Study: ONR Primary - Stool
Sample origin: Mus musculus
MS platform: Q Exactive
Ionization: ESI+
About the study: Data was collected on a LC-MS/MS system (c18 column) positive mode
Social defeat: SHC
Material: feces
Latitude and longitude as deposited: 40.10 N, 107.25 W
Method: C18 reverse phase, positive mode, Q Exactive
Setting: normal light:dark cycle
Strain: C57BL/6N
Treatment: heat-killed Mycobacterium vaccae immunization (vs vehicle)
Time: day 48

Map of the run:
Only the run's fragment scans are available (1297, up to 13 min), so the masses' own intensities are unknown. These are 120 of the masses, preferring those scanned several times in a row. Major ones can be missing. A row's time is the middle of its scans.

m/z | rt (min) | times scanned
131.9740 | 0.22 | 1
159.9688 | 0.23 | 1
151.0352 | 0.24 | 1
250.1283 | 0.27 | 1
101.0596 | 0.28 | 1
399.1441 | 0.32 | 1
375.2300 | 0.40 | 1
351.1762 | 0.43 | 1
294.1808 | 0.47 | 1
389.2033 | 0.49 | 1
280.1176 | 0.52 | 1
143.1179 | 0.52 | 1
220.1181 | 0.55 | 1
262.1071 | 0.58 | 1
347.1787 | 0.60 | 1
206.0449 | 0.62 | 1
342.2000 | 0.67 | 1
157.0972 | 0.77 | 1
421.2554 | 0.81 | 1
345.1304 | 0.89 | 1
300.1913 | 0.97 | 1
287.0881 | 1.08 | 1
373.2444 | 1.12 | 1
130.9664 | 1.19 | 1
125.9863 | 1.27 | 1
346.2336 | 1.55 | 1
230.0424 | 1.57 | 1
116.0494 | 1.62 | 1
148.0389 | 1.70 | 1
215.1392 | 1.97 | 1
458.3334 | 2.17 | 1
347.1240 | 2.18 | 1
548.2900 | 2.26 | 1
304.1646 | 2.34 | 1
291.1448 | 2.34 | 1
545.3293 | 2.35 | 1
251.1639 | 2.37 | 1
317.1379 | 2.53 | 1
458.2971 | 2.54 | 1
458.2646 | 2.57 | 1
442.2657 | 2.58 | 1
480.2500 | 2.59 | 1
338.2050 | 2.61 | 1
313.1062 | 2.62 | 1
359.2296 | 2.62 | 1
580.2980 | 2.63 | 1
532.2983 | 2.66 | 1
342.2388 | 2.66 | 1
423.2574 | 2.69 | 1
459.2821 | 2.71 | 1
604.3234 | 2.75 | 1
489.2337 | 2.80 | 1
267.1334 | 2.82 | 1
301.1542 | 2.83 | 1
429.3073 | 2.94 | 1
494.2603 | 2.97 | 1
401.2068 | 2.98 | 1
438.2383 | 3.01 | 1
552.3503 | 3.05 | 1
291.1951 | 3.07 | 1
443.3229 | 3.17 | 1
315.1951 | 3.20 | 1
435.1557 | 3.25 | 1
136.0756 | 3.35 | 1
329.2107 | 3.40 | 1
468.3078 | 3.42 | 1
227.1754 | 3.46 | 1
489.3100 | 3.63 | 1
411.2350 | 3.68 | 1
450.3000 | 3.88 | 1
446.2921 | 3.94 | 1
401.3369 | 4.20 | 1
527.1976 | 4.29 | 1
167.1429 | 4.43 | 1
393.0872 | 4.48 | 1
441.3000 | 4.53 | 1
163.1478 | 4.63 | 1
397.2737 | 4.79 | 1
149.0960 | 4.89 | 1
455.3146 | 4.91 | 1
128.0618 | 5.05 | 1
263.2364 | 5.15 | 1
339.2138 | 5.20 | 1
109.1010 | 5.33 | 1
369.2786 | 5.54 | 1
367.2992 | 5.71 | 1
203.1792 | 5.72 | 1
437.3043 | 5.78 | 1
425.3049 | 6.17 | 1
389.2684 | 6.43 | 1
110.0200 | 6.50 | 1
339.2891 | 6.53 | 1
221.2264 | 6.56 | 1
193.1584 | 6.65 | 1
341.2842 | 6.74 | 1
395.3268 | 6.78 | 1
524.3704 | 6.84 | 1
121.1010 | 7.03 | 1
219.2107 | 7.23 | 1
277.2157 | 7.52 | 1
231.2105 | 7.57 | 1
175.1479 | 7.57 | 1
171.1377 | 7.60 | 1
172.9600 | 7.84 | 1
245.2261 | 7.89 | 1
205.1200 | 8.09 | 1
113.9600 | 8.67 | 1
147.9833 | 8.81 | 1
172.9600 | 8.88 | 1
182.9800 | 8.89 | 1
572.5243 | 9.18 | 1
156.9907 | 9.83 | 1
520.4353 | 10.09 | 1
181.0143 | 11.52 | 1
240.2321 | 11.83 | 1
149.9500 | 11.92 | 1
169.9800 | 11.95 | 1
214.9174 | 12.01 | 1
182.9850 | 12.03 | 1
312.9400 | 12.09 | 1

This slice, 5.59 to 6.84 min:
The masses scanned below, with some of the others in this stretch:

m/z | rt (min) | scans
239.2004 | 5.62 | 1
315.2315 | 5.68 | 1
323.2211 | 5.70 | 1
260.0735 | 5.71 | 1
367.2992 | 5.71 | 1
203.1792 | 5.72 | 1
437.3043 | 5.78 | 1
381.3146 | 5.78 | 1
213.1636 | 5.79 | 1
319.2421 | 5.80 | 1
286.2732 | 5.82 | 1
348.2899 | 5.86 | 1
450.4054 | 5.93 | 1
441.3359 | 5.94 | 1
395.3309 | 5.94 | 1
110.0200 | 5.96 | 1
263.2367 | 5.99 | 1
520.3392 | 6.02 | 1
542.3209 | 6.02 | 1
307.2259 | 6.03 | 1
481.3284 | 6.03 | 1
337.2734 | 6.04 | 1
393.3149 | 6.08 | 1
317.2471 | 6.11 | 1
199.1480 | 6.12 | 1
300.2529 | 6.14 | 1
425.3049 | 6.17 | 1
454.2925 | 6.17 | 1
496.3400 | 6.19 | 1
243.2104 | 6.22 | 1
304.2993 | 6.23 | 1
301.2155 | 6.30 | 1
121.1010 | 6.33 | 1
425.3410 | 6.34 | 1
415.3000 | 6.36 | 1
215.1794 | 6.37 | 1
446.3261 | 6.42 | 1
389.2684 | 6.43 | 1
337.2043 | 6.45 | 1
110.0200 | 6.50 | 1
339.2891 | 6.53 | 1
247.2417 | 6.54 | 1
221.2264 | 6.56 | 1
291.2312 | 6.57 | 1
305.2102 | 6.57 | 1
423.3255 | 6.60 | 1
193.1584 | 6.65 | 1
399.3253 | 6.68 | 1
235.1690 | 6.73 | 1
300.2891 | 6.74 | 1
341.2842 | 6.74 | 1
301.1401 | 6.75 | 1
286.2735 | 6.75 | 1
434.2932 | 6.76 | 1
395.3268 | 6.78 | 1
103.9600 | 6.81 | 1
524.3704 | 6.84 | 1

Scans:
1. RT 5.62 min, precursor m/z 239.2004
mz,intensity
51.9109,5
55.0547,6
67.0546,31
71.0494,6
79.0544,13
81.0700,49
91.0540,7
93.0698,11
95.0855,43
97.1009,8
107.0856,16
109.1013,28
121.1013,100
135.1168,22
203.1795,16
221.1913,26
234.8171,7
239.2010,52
Ion formula C15H27O2+; adduct and structure open. Estimated probability 1.00.
Peak formulas, by exact mass:
55.0547 C4H7+
67.0546 C5H7+
71.0494 C4H7O+
79.0544 C6H7+
81.0700 C6H9+
91.0540 C7H7+
93.0698 C7H9+
95.0855 C7H11+
97.1009 C7H13+
107.0856 C8H11+
109.1013 C8H13+
121.1013 C9H13+
135.1168 C10H15+
203.1795 C15H23+ loss of 2 H2O
239.2010 C15H27O2+ precursor

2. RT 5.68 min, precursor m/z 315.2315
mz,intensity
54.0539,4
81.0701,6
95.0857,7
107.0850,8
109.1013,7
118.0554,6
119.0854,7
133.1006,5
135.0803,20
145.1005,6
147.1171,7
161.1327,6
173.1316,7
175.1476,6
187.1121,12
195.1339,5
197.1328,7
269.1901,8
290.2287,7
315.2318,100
Ion formula C21H31O2+; adduct and structure open. Estimated probability 0.99.
Peak formulas, by exact mass:
81.0701 C6H9+
95.0857 C7H11+
107.0850 C8H11+
109.1013 C8H13+
119.0854 C9H11+
133.1006 C10H13+
135.0803 C9H11O+
145.1005 C11H13+
147.1171 C11H15+
161.1327 C12H17+
173.1316 C13H17+
175.1476 C13H19+
187.1121 C13H15O+
197.1328 C15H17+
269.1901 C19H25O+ loss of C2H6O
315.2318 C21H31O2+ precursor
Possible structures for C21H30O2 [M+H]+ (probability):
3alpha-Hydroxytibolone, C#CC1(O)CCC2C3C(C)CC4=C(CCC(O)C4)C3CCC21C, p=15%
CCOC(=O)C=C(C)C=CC=C(C)C=CC1=C(C)CCCC1C, p=9%
3,5-Cyclo-5alpha,17alpha-pregn-20-yne-6beta,17-diol, C#CC1(O)CCC2C3CC(O)C45CC4CCC5(C)C3CCC21C, p=5%
CCOC(=O)C=C(C)C=CC=C(C)C=CC1=CCCCC1(C)C, p=3%
not listed, p=68%

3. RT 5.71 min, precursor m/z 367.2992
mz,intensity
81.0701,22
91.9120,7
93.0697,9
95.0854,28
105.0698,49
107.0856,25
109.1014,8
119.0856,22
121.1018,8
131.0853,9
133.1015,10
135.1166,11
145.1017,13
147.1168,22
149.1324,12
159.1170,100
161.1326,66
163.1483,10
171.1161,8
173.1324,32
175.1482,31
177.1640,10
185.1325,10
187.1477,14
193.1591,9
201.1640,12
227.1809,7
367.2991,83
Ion formula C26H39O+; adduct and structure open. Estimated probability 0.94.
Peak formulas, by exact mass:
81.0701 C6H9+
93.0697 C7H9+
95.0854 C7H11+
105.0698 C8H9+
107.0856 C8H11+
109.1014 C8H13+
119.0856 C9H11+
121.1018 C9H13+
131.0853 C10H11+
133.1015 C10H13+
135.1166 C10H15+
145.1017 C11H13+
147.1168 C11H15+
149.1324 C11H17+
159.1170 C12H15+
161.1326 C12H17+
163.1483 C12H19+
171.1161 C13H15+
173.1324 C13H17+
175.1482 C13H19+
177.1640 C13H21+
185.1325 C14H17+
187.1477 C14H19+
193.1591 C13H21O+
201.1640 C15H21+
367.2991 C26H39O+ precursor

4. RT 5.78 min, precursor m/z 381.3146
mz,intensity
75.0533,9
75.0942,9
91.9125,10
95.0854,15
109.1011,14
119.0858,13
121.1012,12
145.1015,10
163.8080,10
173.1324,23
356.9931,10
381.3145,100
Tentative composition C27H41O+. Estimated probability 0.82.
Peak formulas, by exact mass:
95.0854 C7H11+
109.1011 C8H13+
119.0858 C9H11+
121.1012 C9H13+
145.1015 C11H13+
173.1324 C13H17+
381.3145 C27H41O+ precursor
Possible structures (probability):
C=C(C)C=CC=C(C)C1=CCC2C3CCC4CC(O)CCC4(C)C3CCC12C as [M+H]+, p=11%
C=C1C(=CC=C2CCCC3(C)C2CCC3C(C)(C)C=CC=O)CC(C)CC1C as [M+H]+, p=5%
CC(=O)CC(C)C1(C)CCC2(C)C3=CCC4C(C)(C)C(O)CCC4(C)C3CC=C21 as [M+H-H2O]+, p=3%
not listed, p=81%

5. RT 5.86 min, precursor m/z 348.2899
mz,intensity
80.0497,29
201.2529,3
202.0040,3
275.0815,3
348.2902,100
Ion formula C22H38NO2+; adduct and structure open. Estimated probability 0.97.
Peak formulas, by exact mass:
80.0497 C5H6N+
348.2902 C22H38NO2+ precursor

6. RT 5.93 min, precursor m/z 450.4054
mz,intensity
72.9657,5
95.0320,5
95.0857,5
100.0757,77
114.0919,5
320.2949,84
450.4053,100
Likely formula C27H51N3O2 ([M+H]+, ion C27H52N3O2+). Estimated probability 0.96.
Peak formulas, by exact mass:
95.0857 C7H11+
100.0757 C5H10NO+
114.0919 C6H12NO+
320.2949 C21H38NO+
450.4053 C27H52N3O2+ precursor

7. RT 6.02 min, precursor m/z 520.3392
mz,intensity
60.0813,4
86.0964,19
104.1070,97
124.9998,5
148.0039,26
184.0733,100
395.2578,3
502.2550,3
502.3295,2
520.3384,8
Lipid: LPC 18:2 (C26H50NO7P, [M+H]+).
Peak formulas, by exact mass:
60.0813 C3H10N+
86.0964 C5H12N+
104.1070 C5H14NO+
124.9998 C2H6O4P+
184.0733 C5H15NO4P+
520.3384 C26H51NO7P+ precursor

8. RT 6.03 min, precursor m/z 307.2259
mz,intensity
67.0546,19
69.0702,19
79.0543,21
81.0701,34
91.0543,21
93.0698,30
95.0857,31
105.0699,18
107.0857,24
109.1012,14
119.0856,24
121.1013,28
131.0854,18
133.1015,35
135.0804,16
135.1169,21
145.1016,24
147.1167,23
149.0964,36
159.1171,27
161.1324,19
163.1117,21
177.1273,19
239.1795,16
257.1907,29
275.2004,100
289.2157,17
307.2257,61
Ion formula C19H31O3+; adduct and structure open. Estimated probability 1.00.
Peak formulas, by exact mass:
67.0546 C5H7+
69.0702 C5H9+
79.0543 C6H7+
81.0701 C6H9+
91.0543 C7H7+
93.0698 C7H9+
95.0857 C7H11+
105.0699 C8H9+
107.0857 C8H11+
109.1012 C8H13+
119.0856 C9H11+
121.1013 C9H13+
131.0854 C10H11+
133.1015 C10H13+
135.0804 C9H11O+
135.1169 C10H15+
145.1016 C11H13+
147.1167 C11H15+
149.0964 C10H13O+
159.1171 C12H15+
161.1324 C12H17+
163.1117 C11H15O+
177.1273 C12H17O+
239.1795 C18H23+
257.1907 C18H25O+
275.2004 C18H27O2+ loss of CH4O
289.2157 C19H29O2+ loss of H2O
307.2257 C19H31O3+ precursor
Possible structures for C19H30O3 [M+H]+ (probability):
CCC=CCC1C(=O)C=CC1CCCCCCCC(=O)OC, p=10%
not listed, p=90%

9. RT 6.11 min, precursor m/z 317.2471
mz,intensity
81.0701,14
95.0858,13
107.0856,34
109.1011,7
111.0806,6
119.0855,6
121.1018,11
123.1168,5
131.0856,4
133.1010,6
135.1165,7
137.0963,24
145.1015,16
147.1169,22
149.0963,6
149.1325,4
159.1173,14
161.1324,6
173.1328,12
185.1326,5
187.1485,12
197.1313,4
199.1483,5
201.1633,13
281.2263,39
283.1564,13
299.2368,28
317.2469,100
Likely formula C21H32O2 ([M+H]+, ion C21H33O2+). Estimated probability 0.82. Likely class: Steroids and steroid derivatives.
Peak formulas, by exact mass:
81.0701 C6H9+
95.0858 C7H11+
107.0856 C8H11+
109.1011 C8H13+
111.0806 C7H11O+
119.0855 C9H11+
121.1018 C9H13+
123.1168 C9H15+
131.0856 C10H11+
133.1010 C10H13+
135.1165 C10H15+
137.0963 C9H13O+
145.1015 C11H13+
147.1169 C11H15+
149.0963 C10H13O+
149.1325 C11H17+
159.1173 C12H15+
161.1324 C12H17+
173.1328 C13H17+
185.1326 C14H17+
187.1485 C14H19+
199.1483 C15H19+
201.1633 C15H21+
281.2263 C21H29+ loss of 2 H2O
299.2368 C21H31O+ loss of H2O
317.2469 C21H33O2+ precursor
Possible structures for C21H32O2 [M+H]+ (probability):
5beta-pregnan-3,20-dione, CC(=O)C1CCC2C3CCC4CC(=O)CCC4(C)C3CCC12C, p=37%
CC1=C2CC(O)CCC2(C)C2CCC3(C)C(=O)C(C)CC3C2C1, p=11%
CC1=C2CCC3C(CCC4(C)C3CCC4(C)O)C2(C)CCC1=O, p=5%
Aglawone, CC=C1C(=O)CC2C3CCC4CC(O)CCC4(C)C3CCC12C, p=4%
CC(=O)C1(C)CCC2C3CCC4CC(O)CCC45C(CC21C)C35, p=4%
not listed, p=39%

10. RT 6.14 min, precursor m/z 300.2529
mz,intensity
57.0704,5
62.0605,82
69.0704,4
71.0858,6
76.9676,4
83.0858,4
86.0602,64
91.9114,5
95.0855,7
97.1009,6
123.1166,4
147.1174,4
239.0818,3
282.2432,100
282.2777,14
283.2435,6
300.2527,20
Likely formula C17H33NO3 ([M+H]+, ion C17H34NO3+). Estimated probability 0.85.
Peak formulas, by exact mass:
57.0704 C4H9+
62.0605 C2H8NO+
71.0858 C5H11+
83.0858 C6H11+
86.0602 C4H8NO+
95.0855 C7H11+
97.1009 C7H13+
123.1166 C9H15+
282.2432 C17H32NO2+ loss of H2O
300.2527 C17H34NO3+ precursor
Possible structures for C17H33NO3 [M+H]+ (probability):
CCCCCCCCCCCCC(=O)CC(=O)NCCO (in silico), p=6%
2-[methyl(tetradecanoyl)amino]acetic acid, CCCCCCCCCCCCCC(=O)N(C)CC(=O)O, p=3%
CCCCC(=O)CCCCCCCCCC(=O)NCCO (in silico), p=3%
not listed, p=88%

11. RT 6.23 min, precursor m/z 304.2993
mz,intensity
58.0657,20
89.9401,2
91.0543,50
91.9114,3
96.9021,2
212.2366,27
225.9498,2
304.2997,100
Ion formula C21H38N+; adduct and structure open. Estimated probability 1.00.
Peak formulas, by exact mass:
58.0657 C3H8N+
91.0543 C7H7+
212.2366 C14H30N+ loss of C7H8
304.2997 C21H38N+ precursor

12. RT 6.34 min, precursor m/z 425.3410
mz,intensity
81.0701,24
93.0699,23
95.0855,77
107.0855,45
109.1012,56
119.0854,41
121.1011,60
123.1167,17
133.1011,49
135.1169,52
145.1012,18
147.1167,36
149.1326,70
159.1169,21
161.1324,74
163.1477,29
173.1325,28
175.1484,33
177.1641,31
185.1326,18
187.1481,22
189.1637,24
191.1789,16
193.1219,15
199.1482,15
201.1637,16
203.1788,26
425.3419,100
Level 3: related to the [M+H-H2O]+ ion of Beta-Boswellic acid, CC1CCC2(C)CCC3(C)C(=CCC4C5(C)CCC(O)C(C)(C(=O)O)C5CCC43C)C2C1C, with -CH2 (-14.0157 Da). (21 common, 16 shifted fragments) Ion formula C29H45O2+. The scaffold is a hypothesis.
Peak formulas, by exact mass:
81.0701 C6H9+
93.0699 C7H9+
95.0855 C7H11+
107.0855 C8H11+
109.1012 C8H13+
119.0854 C9H11+
121.1011 C9H13+
123.1167 C9H15+
133.1011 C10H13+
135.1169 C10H15+
145.1012 C11H13+
147.1167 C11H15+
149.1326 C11H17+
159.1169 C12H15+
161.1324 C12H17+
163.1477 C12H19+
173.1325 C13H17+
175.1484 C13H19+
177.1641 C13H21+
187.1481 C14H19+
189.1637 C14H21+
191.1789 C14H23+
201.1637 C15H21+
203.1788 C15H23+
425.3419 C29H45O2+ precursor

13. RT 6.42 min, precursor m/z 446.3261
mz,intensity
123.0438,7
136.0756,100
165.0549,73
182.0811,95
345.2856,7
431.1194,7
Ion formula C27H44NO4+; adduct and structure open. Estimated probability 1.00.
Peak formulas, by exact mass:
123.0438 C7H7O2+
136.0756 C8H10NO+
165.0549 C9H9O3+
182.0811 C9H12NO3+

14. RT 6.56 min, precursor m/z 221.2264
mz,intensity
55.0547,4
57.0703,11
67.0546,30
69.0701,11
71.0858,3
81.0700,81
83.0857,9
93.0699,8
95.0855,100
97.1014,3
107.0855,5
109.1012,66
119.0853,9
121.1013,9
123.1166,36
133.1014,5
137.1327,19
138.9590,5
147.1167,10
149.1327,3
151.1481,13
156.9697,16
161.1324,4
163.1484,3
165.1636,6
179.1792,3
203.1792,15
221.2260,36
Ion formula C16H29+; adduct and structure open. Estimated probability 1.00.
Peak formulas, by exact mass:
55.0547 C4H7+
57.0703 C4H9+
67.0546 C5H7+
69.0701 C5H9+
81.0700 C6H9+
83.0857 C6H11+
93.0699 C7H9+
95.0855 C7H11+
107.0855 C8H11+
109.1012 C8H13+
121.1013 C9H13+
123.1166 C9H15+ loss of C7H14
137.1327 C10H17+ loss of C6H12
151.1481 C11H19+ loss of C5H10
165.1636 C12H21+ loss of C4H8
221.2260 C16H29+ precursor

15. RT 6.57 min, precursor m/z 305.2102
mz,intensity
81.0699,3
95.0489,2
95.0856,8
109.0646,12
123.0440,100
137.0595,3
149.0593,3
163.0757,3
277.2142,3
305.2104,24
Tentative composition C19H29O3+. Estimated probability 0.79.
Peak formulas, by exact mass:
95.0856 C7H11+
109.0646 C7H9O+
123.0440 C7H7O2+
305.2104 C19H29O3+ precursor

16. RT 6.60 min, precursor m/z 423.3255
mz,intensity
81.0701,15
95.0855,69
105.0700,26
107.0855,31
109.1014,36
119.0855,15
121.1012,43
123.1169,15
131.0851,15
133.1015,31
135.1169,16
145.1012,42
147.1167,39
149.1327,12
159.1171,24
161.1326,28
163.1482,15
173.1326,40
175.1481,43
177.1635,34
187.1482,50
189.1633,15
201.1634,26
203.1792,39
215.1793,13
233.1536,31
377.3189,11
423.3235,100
Ion formula C29H43O2+; adduct and structure open. Estimated probability 1.00.
Peak formulas, by exact mass:
81.0701 C6H9+
95.0855 C7H11+
105.0700 C8H9+
107.0855 C8H11+
109.1014 C8H13+
119.0855 C9H11+
121.1012 C9H13+
123.1169 C9H15+
131.0851 C10H11+
133.1015 C10H13+
135.1169 C10H15+
145.1012 C11H13+
147.1167 C11H15+
149.1327 C11H17+
159.1171 C12H15+
161.1326 C12H17+
163.1482 C12H19+
173.1326 C13H17+
175.1481 C13H19+
177.1635 C13H21+
187.1482 C14H19+
189.1633 C14H21+
201.1634 C15H21+
203.1792 C15H23+
215.1793 C16H23+
233.1536 C15H21O2+
377.3189 C28H41+ loss of CH2O2
423.3235 C29H43O2+ precursor

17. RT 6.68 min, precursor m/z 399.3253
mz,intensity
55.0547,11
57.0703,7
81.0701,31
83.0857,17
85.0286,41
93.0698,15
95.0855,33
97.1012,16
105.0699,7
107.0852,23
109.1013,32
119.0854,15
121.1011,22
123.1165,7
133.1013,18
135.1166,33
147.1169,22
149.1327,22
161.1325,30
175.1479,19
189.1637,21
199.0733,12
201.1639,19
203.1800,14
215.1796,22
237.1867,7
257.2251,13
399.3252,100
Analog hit: ChenoDeoxyCholic acid | CC(CCC(=O)O)C1CCC2C3C(O)CC4CC(O)CCC4(C)C3CCC12C | [M+H-2H2O]+ | delta +42.0470 | +C3H6. 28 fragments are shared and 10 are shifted. Ion formula C27H43O2+. The formula is firmer than the structure.
Peak formulas, by exact mass:
55.0547 C4H7+
81.0701 C6H9+
83.0857 C6H11+
93.0698 C7H9+
95.0855 C7H11+
97.1012 C7H13+
105.0699 C8H9+
107.0852 C8H11+
109.1013 C8H13+
119.0854 C9H11+
121.1011 C9H13+
123.1165 C9H15+
133.1013 C10H13+
135.1166 C10H15+
147.1169 C11H15+
149.1327 C11H17+
161.1325 C12H17+
175.1479 C13H19+
189.1637 C14H21+
201.1639 C15H21+
203.1800 C15H23+
215.1796 C16H23+
399.3252 C27H43O2+ precursor

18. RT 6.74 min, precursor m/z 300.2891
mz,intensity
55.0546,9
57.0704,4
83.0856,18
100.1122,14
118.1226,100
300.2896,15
Level 3: related to the [M+H]+ ion of Lauric isopropanolamide, CCCCCCCCCCCC(=O)NCC(C)O, with +C3H6 (+42.0470 Da). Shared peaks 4, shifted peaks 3. Likely C18H37NO2, observed as [M+H]+. Likely change: C3H6 more (longer chain). The scaffold is a hypothesis.
Peak formulas, by exact mass:
57.0704 C4H9+
83.0856 C6H11+
100.1122 C6H14N+
118.1226 C6H16NO+
300.2896 C18H38NO2+ precursor

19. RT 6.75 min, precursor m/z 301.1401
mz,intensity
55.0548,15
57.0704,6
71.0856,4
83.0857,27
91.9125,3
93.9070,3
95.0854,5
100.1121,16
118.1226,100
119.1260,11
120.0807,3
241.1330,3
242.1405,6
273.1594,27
Fragments with one fitting formula: 118.1226 C6H16NO+, 100.1121 C6H14N+, 95.0854 C7H11+, 83.0857 C6H11+, 57.0704 C4H9+, 55.0548 C4H7+.

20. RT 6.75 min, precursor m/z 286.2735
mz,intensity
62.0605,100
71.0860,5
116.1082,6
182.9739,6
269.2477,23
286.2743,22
Fragments are those of a N-acylethanolamine. Mass fits NAE 15:0, C17H35NO2, as [M+H]+. Branching and the place of the chain on the backbone are not determined.
Peak formulas, by exact mass:
62.0605 C2H8NO+
71.0860 C5H11+
269.2477 C17H33O2+ loss of NH3
286.2743 C17H36NO2+ precursor

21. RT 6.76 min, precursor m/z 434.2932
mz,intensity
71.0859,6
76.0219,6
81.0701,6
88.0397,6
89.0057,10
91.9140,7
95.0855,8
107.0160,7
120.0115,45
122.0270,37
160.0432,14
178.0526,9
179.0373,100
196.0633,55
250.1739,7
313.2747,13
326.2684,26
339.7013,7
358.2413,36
Likely formula C22H43NO5S ([M+H]+, ion C22H44NO5S+). Estimated probability 0.97. Likely class: Carboxylic acids and derivatives.
Peak formulas, by exact mass:
71.0859 C5H11+
76.0219 C2H6NS+
81.0701 C6H9+
88.0397 C3H6NO2+
89.0057 C3H5OS+
95.0855 C7H11+
107.0160 C3H7O2S+
120.0115 C3H6NO2S+
122.0270 C3H8NO2S+
160.0432 C6H10NO2S+
178.0526 C6H12NO3S+
179.0373 C6H11O4S+
196.0633 C6H14NO4S+
313.2747 C19H37O3+
326.2684 C19H36NO3+
358.2413 C19H36NO3S+ loss of C3H8O2
Possible structures for C22H43NO5S [M+H]+ (probability):
CCCCCCCCCCCCCCCC(=O)NC(CSCC(O)CO)C(=O)O, p=50%
CCCCCCCCCCCCCCCC(=O)NC(CSC(CO)CO)C(=O)O, p=9%
not listed, p=41%

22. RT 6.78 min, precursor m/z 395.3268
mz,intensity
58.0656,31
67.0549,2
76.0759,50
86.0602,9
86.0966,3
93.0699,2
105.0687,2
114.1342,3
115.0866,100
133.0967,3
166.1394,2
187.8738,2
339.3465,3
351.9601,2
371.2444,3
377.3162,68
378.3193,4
Likely formula C23H42N2O3 ([M+H]+, ion C23H43N2O3+). Estimated probability 0.95.
Peak formulas, by exact mass:
58.0656 C3H8N+
76.0759 C3H10NO+
86.0602 C4H8NO+
115.0866 C5H11N2O+
377.3162 C23H41N2O2+ loss of H2O

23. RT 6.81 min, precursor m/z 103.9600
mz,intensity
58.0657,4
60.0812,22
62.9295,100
Reads as inorganic or metal-containing ion. Estimated probability 0.80.

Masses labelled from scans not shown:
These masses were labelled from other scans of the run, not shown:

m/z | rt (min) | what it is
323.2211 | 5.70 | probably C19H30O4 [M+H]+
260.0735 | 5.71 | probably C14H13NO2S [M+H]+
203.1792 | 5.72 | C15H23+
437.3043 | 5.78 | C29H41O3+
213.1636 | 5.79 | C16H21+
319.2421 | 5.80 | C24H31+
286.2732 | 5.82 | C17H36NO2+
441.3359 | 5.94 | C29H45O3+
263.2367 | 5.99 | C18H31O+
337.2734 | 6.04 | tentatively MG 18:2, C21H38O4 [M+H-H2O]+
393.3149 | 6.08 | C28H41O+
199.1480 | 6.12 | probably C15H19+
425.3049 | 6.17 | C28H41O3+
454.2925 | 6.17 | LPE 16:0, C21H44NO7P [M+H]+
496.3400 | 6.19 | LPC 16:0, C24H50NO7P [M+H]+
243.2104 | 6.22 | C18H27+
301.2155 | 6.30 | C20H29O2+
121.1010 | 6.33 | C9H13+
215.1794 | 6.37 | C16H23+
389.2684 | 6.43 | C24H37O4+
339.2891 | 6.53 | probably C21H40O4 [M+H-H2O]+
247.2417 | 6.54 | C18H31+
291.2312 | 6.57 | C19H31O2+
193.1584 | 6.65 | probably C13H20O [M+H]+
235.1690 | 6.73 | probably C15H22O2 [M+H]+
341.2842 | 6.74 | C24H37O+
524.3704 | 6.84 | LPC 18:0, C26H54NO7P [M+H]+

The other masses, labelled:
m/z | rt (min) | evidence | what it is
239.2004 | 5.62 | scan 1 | C15H27O2+
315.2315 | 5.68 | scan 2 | C21H31O2+
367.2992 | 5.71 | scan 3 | C26H39O+
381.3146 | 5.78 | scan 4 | tentatively C27H41O+
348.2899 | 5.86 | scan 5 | C22H38NO2+
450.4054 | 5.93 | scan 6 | probably C27H51N3O2 [M+H]+
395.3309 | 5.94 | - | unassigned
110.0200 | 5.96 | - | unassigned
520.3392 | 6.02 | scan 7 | LPC 18:2, C26H50NO7P [M+H]+
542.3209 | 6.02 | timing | probably [M+Na]+ of the molecule that gives 520.3392 (LPC 18:2)
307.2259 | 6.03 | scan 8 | C19H31O3+
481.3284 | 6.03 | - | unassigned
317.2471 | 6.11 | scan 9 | probably C21H32O2 [M+H]+
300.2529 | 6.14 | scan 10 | probably C17H33NO3 [M+H]+
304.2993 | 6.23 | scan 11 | C21H38N+
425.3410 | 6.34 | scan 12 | C29H45O2+
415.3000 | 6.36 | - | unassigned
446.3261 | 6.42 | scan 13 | C27H44NO4+
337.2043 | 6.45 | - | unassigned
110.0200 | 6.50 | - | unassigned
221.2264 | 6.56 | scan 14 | C16H29+
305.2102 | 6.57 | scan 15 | tentatively C19H29O3+
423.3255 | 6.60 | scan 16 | C29H43O2+
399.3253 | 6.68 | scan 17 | C27H43O2+
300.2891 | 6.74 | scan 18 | probably C18H37NO2 [M+H]+
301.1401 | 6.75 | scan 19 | unassigned
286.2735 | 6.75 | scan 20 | NAE 15:0, C17H35NO2 [M+H]+
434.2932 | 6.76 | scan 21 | probably C22H43NO5S [M+H]+
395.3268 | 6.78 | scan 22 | probably C23H42N2O3 [M+H]+
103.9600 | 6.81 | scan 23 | probably an inorganic or metal-containing ion

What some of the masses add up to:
- At 6.02 min, 2 masses probably come from one molecule, LPC 18:2 (C26H50NO7P): 520.3392 [M+H]+ and 542.3209 [M+Na]+.